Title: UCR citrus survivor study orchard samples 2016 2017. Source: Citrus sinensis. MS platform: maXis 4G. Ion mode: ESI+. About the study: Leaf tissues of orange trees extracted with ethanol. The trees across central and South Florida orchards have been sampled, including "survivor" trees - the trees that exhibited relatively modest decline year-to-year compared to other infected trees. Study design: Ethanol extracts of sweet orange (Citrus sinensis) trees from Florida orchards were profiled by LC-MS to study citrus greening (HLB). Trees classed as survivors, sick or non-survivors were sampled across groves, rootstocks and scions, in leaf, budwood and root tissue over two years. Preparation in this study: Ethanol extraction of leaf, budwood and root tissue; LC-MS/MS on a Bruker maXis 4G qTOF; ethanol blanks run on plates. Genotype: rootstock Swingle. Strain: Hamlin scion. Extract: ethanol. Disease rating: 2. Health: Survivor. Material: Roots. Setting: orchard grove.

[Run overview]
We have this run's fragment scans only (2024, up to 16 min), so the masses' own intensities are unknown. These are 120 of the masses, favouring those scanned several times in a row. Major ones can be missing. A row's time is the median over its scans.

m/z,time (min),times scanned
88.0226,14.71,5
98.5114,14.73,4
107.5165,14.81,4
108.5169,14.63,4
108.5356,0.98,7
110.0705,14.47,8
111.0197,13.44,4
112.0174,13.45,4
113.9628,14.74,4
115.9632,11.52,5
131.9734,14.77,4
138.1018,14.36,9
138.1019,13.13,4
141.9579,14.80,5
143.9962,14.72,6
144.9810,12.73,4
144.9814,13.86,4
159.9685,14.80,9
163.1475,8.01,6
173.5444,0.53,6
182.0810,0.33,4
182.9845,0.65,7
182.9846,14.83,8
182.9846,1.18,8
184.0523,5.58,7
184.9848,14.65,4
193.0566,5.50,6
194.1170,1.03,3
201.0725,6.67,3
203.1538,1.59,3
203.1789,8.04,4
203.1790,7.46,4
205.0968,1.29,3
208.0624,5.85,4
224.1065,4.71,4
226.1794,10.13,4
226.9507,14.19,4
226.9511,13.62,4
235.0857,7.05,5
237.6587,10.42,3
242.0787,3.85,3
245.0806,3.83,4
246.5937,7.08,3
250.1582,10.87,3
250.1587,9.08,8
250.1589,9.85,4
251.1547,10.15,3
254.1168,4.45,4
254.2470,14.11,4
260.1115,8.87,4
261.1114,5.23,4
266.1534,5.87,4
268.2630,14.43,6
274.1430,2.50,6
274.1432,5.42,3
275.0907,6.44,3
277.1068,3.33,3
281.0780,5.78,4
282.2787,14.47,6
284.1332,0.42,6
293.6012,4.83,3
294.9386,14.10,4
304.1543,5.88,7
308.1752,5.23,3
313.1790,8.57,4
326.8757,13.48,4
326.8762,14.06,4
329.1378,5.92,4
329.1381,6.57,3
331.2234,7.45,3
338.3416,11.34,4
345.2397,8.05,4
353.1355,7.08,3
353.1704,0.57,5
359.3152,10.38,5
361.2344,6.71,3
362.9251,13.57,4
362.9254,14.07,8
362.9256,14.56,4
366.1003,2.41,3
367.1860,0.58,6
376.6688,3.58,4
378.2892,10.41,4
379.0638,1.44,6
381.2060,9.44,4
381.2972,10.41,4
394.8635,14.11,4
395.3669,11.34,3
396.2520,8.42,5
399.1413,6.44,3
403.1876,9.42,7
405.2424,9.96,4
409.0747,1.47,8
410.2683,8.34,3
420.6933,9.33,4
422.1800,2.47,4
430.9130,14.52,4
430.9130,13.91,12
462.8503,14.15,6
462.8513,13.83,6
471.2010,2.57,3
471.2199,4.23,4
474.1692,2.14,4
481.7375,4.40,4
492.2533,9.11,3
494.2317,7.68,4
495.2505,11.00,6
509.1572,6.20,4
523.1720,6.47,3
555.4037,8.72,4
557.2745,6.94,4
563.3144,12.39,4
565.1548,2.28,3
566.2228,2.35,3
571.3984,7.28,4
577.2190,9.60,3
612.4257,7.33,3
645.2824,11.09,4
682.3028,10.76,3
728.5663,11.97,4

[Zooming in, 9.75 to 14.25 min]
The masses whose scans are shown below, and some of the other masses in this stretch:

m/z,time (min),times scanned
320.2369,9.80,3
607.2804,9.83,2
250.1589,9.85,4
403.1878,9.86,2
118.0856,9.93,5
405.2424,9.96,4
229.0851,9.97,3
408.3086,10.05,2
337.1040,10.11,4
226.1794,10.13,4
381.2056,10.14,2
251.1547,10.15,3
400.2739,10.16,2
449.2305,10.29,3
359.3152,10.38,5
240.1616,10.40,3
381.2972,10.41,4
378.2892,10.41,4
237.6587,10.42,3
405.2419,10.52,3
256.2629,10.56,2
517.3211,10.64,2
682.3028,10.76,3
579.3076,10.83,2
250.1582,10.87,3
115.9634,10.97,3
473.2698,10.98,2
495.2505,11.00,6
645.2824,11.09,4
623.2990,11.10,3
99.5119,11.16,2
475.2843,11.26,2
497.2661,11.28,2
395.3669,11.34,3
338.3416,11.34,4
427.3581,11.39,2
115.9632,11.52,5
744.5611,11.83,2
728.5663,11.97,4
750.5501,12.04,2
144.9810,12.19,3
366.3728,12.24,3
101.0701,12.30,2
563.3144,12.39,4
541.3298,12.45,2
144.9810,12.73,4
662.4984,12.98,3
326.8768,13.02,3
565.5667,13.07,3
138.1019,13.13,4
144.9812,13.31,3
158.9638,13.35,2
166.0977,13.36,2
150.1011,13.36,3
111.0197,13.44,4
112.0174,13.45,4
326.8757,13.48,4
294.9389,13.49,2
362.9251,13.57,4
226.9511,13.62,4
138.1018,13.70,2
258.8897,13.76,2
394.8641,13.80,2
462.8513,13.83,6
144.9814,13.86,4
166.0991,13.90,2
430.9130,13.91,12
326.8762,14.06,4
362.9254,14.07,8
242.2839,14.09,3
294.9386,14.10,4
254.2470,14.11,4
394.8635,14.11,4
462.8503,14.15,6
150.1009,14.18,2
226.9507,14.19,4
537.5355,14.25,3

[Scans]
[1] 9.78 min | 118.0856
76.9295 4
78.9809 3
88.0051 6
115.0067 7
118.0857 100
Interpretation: Ion formula probably C5H12NO2+.

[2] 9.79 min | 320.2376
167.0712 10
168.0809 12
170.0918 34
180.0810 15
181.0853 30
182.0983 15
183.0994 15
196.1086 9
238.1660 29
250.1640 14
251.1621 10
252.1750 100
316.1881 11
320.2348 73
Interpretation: Ion formula probably C23H30N+.

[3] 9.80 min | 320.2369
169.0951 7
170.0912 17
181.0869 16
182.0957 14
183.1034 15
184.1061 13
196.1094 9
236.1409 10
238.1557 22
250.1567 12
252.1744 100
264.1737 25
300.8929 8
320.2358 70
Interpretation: Ion C23H30N+, likely [M+H]+ of C23H29N; structure open. Estimated probability 0.71.
Fragment ions:
  320.2358 = C23H30N+ precursor
  264.1737 = C19H22N+ (C4H8 lost)
  252.1744 = C18H22N+ (C5H8 lost)
  250.1567 = C18H20N+ (C5H10 lost)
  236.1409 = C17H18N+ (C6H12 lost)
  182.0957 = C13H12N+
Ranked candidates:
  2,6-bis(4-methylpent-3-enyl)-4-phenylpyridine, CC(C)=CCCc1cc(-c2ccccc2)cc(CCC=C(C)C)n1 as [M+H]+ 29%
  C=C1c2ccc(CCCC)cc2-c2c(C)ccc[n+]2C1(CC)CC as [M]+ 3%
  none of these 68%

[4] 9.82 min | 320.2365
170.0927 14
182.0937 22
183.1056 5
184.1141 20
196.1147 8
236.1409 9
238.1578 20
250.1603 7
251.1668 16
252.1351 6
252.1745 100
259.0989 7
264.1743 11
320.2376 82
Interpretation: Ion formula probably C23H30N+. Estimated probability 0.61.
Fragment ions:
  320.2376 = C23H30N+ precursor
  264.1743 = C19H22N+ (C4H8 lost)
  252.1745 = C18H22N+ (C5H8 lost)
  250.1603 = C18H20N+ (C5H10 lost)
  238.1578 = C17H20N+ (C6H10 lost)

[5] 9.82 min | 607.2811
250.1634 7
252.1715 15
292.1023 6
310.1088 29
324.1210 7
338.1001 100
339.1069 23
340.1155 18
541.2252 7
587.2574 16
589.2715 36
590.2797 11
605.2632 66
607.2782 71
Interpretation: Ion formula probably C37H39N2O6+. Estimated probability 0.74.
Fragment ions:
  607.2782 = C37H39N2O6+ precursor
  589.2715 = C37H37N2O5+ (H2O lost)
  340.1155 = C19H18NO5+
  338.1001 = C19H16NO5+
  324.1210 = C19H18NO4+
  310.1088 = C18H16NO4+
  250.1634 = C11H24NO5+

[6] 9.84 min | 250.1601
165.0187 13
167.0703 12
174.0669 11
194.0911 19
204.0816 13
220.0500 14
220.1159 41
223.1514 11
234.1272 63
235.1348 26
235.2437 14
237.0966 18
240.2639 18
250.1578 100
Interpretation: Ion formula probably C18H20N+. This scan alone may not settle the call.

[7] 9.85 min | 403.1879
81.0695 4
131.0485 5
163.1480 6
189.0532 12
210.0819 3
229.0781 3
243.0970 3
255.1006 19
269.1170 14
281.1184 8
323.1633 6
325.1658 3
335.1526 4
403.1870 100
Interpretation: Tentatively Clausarin, C=CC(C)(C)c1cc2c(O)c3c(c(C(C)(C)C=C)c2oc1=O)OC(C)(C)C=C3 (C24H28O4, [M+Na]+). Another ion of the same compound would help confirm this. Estimated probability 0.55.
Fragment ions:
  403.1870 = C24H28NaO4+ precursor
  281.1184 = C18H17O3+
  269.1170 = C17H17O3+
  243.0970 = C13H16NaO3+
  163.1480 = C12H19+
  131.0485 = C9H7O+
  81.0695 = C6H9+

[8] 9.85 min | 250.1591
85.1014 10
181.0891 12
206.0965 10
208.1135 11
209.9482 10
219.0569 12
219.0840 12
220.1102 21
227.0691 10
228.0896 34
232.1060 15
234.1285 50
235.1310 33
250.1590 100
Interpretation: Ion formula probably C18H20N+.

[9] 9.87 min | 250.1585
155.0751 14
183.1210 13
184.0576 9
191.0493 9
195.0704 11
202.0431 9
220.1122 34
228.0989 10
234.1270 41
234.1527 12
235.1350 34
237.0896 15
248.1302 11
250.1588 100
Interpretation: Ion formula probably C18H20N+.

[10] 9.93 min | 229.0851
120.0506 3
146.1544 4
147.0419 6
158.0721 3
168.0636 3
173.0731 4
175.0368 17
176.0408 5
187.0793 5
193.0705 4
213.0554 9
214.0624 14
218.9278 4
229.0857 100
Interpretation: Ion formula probably C14H13O3+.

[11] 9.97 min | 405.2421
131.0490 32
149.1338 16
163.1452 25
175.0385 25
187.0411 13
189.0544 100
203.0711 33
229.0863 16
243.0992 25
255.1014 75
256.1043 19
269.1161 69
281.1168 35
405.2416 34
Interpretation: Ranked ion formulas (unconfirmed): C19H37N2O5S+ 0.18.

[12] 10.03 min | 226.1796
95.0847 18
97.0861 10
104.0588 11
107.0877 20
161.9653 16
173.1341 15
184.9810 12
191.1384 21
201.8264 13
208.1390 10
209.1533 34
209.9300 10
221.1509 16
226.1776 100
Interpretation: Composition C13H24NO2+; not identified further.

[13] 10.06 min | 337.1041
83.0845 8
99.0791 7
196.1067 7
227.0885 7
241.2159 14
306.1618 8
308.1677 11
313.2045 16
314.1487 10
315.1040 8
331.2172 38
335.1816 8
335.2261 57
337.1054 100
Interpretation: Ion formula probably C18H18NaO5+. This scan alone may not settle the call. Some main peaks are unassigned, so the spectrum may be mixed.

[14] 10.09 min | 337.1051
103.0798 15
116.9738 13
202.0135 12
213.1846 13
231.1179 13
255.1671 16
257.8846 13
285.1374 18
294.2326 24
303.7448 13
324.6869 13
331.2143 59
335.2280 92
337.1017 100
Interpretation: Ion formula probably C18H18NaO5+. This scan alone may not settle the call. Some main peaks are unassigned, so the spectrum may be mixed.

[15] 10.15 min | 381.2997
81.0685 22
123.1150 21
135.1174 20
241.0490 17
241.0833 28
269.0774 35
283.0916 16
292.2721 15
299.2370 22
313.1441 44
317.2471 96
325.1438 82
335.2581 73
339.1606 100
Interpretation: Ion formula probably C23H41O4+.

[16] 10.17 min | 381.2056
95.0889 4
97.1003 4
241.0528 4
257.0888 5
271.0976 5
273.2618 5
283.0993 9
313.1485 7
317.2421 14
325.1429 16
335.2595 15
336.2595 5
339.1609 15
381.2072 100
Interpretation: Composition C24H29O4+; not identified further. This scan alone may not settle the call.

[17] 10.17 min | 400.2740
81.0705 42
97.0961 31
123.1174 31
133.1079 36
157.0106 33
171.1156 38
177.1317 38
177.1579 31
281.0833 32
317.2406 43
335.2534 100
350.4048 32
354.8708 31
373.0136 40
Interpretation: By mass alone: 123.1174 C9H15+, 81.0705 C6H9+.

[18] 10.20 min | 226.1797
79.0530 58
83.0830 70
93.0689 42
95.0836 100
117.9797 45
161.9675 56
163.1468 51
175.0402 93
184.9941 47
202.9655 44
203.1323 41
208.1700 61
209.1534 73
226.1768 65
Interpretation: Precursor loses NH3 to 209.1534, H2O to 208.1700.

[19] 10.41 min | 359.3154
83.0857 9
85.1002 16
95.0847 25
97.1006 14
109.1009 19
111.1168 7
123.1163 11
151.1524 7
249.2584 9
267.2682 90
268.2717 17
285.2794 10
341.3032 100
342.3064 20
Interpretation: C21H42O4, [M+H]+: MG 18:0 or an isomer (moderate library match).
Fragment ions:
  341.3032 = C21H41O3+ (H2O lost)
  285.2794 = C18H37O2+ (C3H6O2 lost)
  267.2682 = C18H35O+ (C3H8O3 lost)
  249.2584 = C18H33+
  123.1163 = C9H15+
  111.1168 = C8H15+
  109.1009 = C8H13+
  97.1006 = C7H13+
  95.0847 = C7H11+
  85.1002 = C6H13+
  83.0857 = C6H11+

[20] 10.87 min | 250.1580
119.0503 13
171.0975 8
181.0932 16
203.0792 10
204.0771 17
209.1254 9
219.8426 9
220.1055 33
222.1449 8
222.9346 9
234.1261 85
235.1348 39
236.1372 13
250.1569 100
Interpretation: Ion formula probably C18H20N+.

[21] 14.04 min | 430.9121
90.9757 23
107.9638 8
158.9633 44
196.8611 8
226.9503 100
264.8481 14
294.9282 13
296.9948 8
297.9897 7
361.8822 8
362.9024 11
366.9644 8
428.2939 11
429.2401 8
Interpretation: Likely salt cluster ion. This scan alone may not settle the call. Estimated probability 0.78.

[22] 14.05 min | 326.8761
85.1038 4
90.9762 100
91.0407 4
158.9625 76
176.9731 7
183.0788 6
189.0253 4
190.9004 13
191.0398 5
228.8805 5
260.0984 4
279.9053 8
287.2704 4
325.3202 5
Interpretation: Likely inorganic or metal-containing ion. Estimated probability 0.80.

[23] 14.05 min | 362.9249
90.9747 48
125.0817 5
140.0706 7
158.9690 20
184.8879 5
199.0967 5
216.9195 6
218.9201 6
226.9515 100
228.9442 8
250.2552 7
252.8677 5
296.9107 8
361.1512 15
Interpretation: Likely salt cluster ion. Estimated probability 0.80.

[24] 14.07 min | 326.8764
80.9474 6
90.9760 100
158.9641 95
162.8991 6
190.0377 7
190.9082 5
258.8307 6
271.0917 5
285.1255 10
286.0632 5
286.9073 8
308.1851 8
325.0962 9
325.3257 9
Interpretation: Likely inorganic or metal-containing ion. This scan alone may not settle the call. Estimated probability 0.77.

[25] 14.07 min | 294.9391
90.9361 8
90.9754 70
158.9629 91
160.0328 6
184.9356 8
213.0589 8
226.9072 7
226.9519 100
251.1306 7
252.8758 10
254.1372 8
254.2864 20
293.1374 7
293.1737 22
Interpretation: Likely salt cluster ion. Estimated probability 0.97.

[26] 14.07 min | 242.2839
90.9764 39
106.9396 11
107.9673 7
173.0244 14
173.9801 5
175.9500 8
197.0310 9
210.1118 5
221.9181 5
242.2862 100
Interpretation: Ion formula probably C16H36N+.

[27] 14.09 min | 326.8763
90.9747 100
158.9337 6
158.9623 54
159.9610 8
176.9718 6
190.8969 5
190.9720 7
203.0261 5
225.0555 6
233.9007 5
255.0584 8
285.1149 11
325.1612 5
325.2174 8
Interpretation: Likely inorganic or metal-containing ion. This scan alone may not settle the call. Estimated probability 0.72.

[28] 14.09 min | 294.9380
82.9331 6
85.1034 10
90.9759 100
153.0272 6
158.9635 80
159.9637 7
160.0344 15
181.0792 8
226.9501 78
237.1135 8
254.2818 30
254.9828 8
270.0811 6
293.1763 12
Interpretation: Likely salt cluster ion. Estimated probability 0.80.

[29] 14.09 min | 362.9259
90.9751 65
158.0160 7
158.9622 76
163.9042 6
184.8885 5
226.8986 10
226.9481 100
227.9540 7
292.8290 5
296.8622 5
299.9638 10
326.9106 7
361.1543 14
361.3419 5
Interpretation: Likely salt cluster ion. Estimated probability 0.80.

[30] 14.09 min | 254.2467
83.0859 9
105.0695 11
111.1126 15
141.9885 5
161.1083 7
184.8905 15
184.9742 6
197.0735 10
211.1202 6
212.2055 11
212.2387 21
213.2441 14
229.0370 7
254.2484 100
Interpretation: Composition C16H32NO+; not identified further. This scan alone may not settle the call.

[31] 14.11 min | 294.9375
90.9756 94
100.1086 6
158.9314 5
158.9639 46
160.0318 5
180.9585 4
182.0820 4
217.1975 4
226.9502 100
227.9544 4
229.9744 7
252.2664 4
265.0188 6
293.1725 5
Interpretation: Likely salt cluster ion. Estimated probability 0.80.

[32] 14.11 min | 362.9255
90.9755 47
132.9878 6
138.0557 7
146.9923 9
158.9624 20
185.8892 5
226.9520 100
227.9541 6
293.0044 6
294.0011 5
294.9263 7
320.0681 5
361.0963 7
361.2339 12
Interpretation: Likely salt cluster ion. Estimated probability 0.80.

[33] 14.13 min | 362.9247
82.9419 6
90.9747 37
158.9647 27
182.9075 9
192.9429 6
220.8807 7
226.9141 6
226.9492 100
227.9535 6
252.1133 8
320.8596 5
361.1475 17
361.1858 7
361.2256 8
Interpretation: Likely salt cluster ion. Estimated probability 0.80.

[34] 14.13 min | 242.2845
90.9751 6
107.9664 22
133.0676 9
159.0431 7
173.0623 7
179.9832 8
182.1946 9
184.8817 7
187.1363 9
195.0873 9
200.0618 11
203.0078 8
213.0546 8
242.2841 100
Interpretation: Ion formula probably C16H36N+.

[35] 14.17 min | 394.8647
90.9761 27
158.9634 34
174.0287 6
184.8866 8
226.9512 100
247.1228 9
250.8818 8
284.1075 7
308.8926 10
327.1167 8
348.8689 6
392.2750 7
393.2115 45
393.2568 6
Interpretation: Likely inorganic or metal-containing ion. Estimated probability 0.80.

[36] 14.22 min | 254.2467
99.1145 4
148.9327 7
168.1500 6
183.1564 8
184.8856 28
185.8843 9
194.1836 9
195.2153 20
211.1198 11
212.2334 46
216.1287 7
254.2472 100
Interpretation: Ion formula probably C16H32NO+. This scan alone may not settle the call.

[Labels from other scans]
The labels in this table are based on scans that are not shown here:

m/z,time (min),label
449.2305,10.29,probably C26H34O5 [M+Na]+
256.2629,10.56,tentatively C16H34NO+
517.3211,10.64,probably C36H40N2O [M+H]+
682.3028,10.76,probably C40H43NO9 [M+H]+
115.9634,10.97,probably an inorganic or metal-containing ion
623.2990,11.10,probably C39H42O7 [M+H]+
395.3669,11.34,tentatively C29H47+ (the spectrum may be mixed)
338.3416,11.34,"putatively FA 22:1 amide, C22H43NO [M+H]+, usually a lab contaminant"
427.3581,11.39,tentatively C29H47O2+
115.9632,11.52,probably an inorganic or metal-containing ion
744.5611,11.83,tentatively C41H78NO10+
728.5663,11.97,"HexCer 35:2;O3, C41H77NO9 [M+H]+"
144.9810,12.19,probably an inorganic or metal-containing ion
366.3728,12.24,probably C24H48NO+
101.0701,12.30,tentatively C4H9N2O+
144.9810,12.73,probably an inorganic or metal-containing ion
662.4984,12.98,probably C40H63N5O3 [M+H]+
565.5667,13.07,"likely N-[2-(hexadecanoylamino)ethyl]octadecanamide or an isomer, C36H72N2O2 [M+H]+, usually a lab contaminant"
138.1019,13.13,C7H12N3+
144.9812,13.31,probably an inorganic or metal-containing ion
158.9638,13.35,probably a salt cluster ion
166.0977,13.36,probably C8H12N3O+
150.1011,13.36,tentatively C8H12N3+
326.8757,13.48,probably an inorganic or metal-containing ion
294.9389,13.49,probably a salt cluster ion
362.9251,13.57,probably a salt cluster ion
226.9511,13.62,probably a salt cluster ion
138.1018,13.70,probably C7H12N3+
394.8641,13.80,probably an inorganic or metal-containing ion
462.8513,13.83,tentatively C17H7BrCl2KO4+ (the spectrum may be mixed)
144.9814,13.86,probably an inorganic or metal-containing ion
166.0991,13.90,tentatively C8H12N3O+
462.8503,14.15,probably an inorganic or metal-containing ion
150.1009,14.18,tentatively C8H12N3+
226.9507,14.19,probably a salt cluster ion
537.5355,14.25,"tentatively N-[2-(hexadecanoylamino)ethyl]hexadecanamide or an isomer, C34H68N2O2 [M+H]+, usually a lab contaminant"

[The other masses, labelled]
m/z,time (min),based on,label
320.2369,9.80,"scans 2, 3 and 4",probably C23H29N [M+H]+
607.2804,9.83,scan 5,tentatively C37H39N2O6+
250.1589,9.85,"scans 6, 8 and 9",tentatively C18H20N+
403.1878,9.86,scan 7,"tentatively Clausarin, C24H28O4 [M+Na]+"
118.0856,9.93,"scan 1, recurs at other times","tentatively C5H12NO2+ (perhaps background, or a peak's tail)"
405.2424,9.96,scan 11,unknown
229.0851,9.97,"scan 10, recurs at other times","tentatively C14H13O3+ (perhaps background, or a peak's tail)"
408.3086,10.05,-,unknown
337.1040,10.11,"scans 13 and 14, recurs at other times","tentatively C18H18NaO5+ (the spectrum may be mixed) (perhaps background, or a peak's tail)"
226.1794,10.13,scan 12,probably C13H24NO2+
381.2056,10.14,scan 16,probably C24H29O4+
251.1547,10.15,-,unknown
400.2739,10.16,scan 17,unknown
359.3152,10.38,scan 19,"tentatively MG 18:0 or an isomer, C21H42O4 [M+H]+"
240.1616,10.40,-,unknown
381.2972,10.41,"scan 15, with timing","tentatively C23H41O4+, though it may just be [M+Na]+ of the molecule that gives 359.3152 (tentatively MG 18:0 or an isomer)"
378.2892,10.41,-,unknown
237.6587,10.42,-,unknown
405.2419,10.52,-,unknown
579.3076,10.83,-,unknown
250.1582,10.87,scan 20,tentatively C18H20N+
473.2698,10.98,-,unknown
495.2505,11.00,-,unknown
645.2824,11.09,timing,probably [M+Na]+ of the molecule that gives 623.2990 (C39H42O7)
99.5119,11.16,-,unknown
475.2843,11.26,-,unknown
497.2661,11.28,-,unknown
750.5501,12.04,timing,probably [M+Na]+ of the molecule that gives 728.5663 (HexCer 35:2;O3)
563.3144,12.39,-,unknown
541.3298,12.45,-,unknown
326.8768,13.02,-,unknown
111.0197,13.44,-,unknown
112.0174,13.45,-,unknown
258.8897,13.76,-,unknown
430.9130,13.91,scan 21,probably a salt cluster ion
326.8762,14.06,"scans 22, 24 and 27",probably an inorganic or metal-containing ion
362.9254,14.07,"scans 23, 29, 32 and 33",probably a salt cluster ion
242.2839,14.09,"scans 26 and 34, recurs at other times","tentatively C16H36N+ (perhaps background, or a peak's tail)"
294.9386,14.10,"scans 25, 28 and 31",probably a salt cluster ion
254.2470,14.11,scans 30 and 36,probably C16H32NO+
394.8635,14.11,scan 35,probably an inorganic or metal-containing ion

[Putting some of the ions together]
- At 11.10 min, 2 masses probably come from one molecule, C39H42O7: 623.2990 [M+H]+ and 645.2824 [M+Na]+.
- At 11.97 min, 2 masses probably come from one molecule, HexCer 35:2;O3 (C41H77NO9): 728.5663 [M+H]+ and 750.5501 [M+Na]+.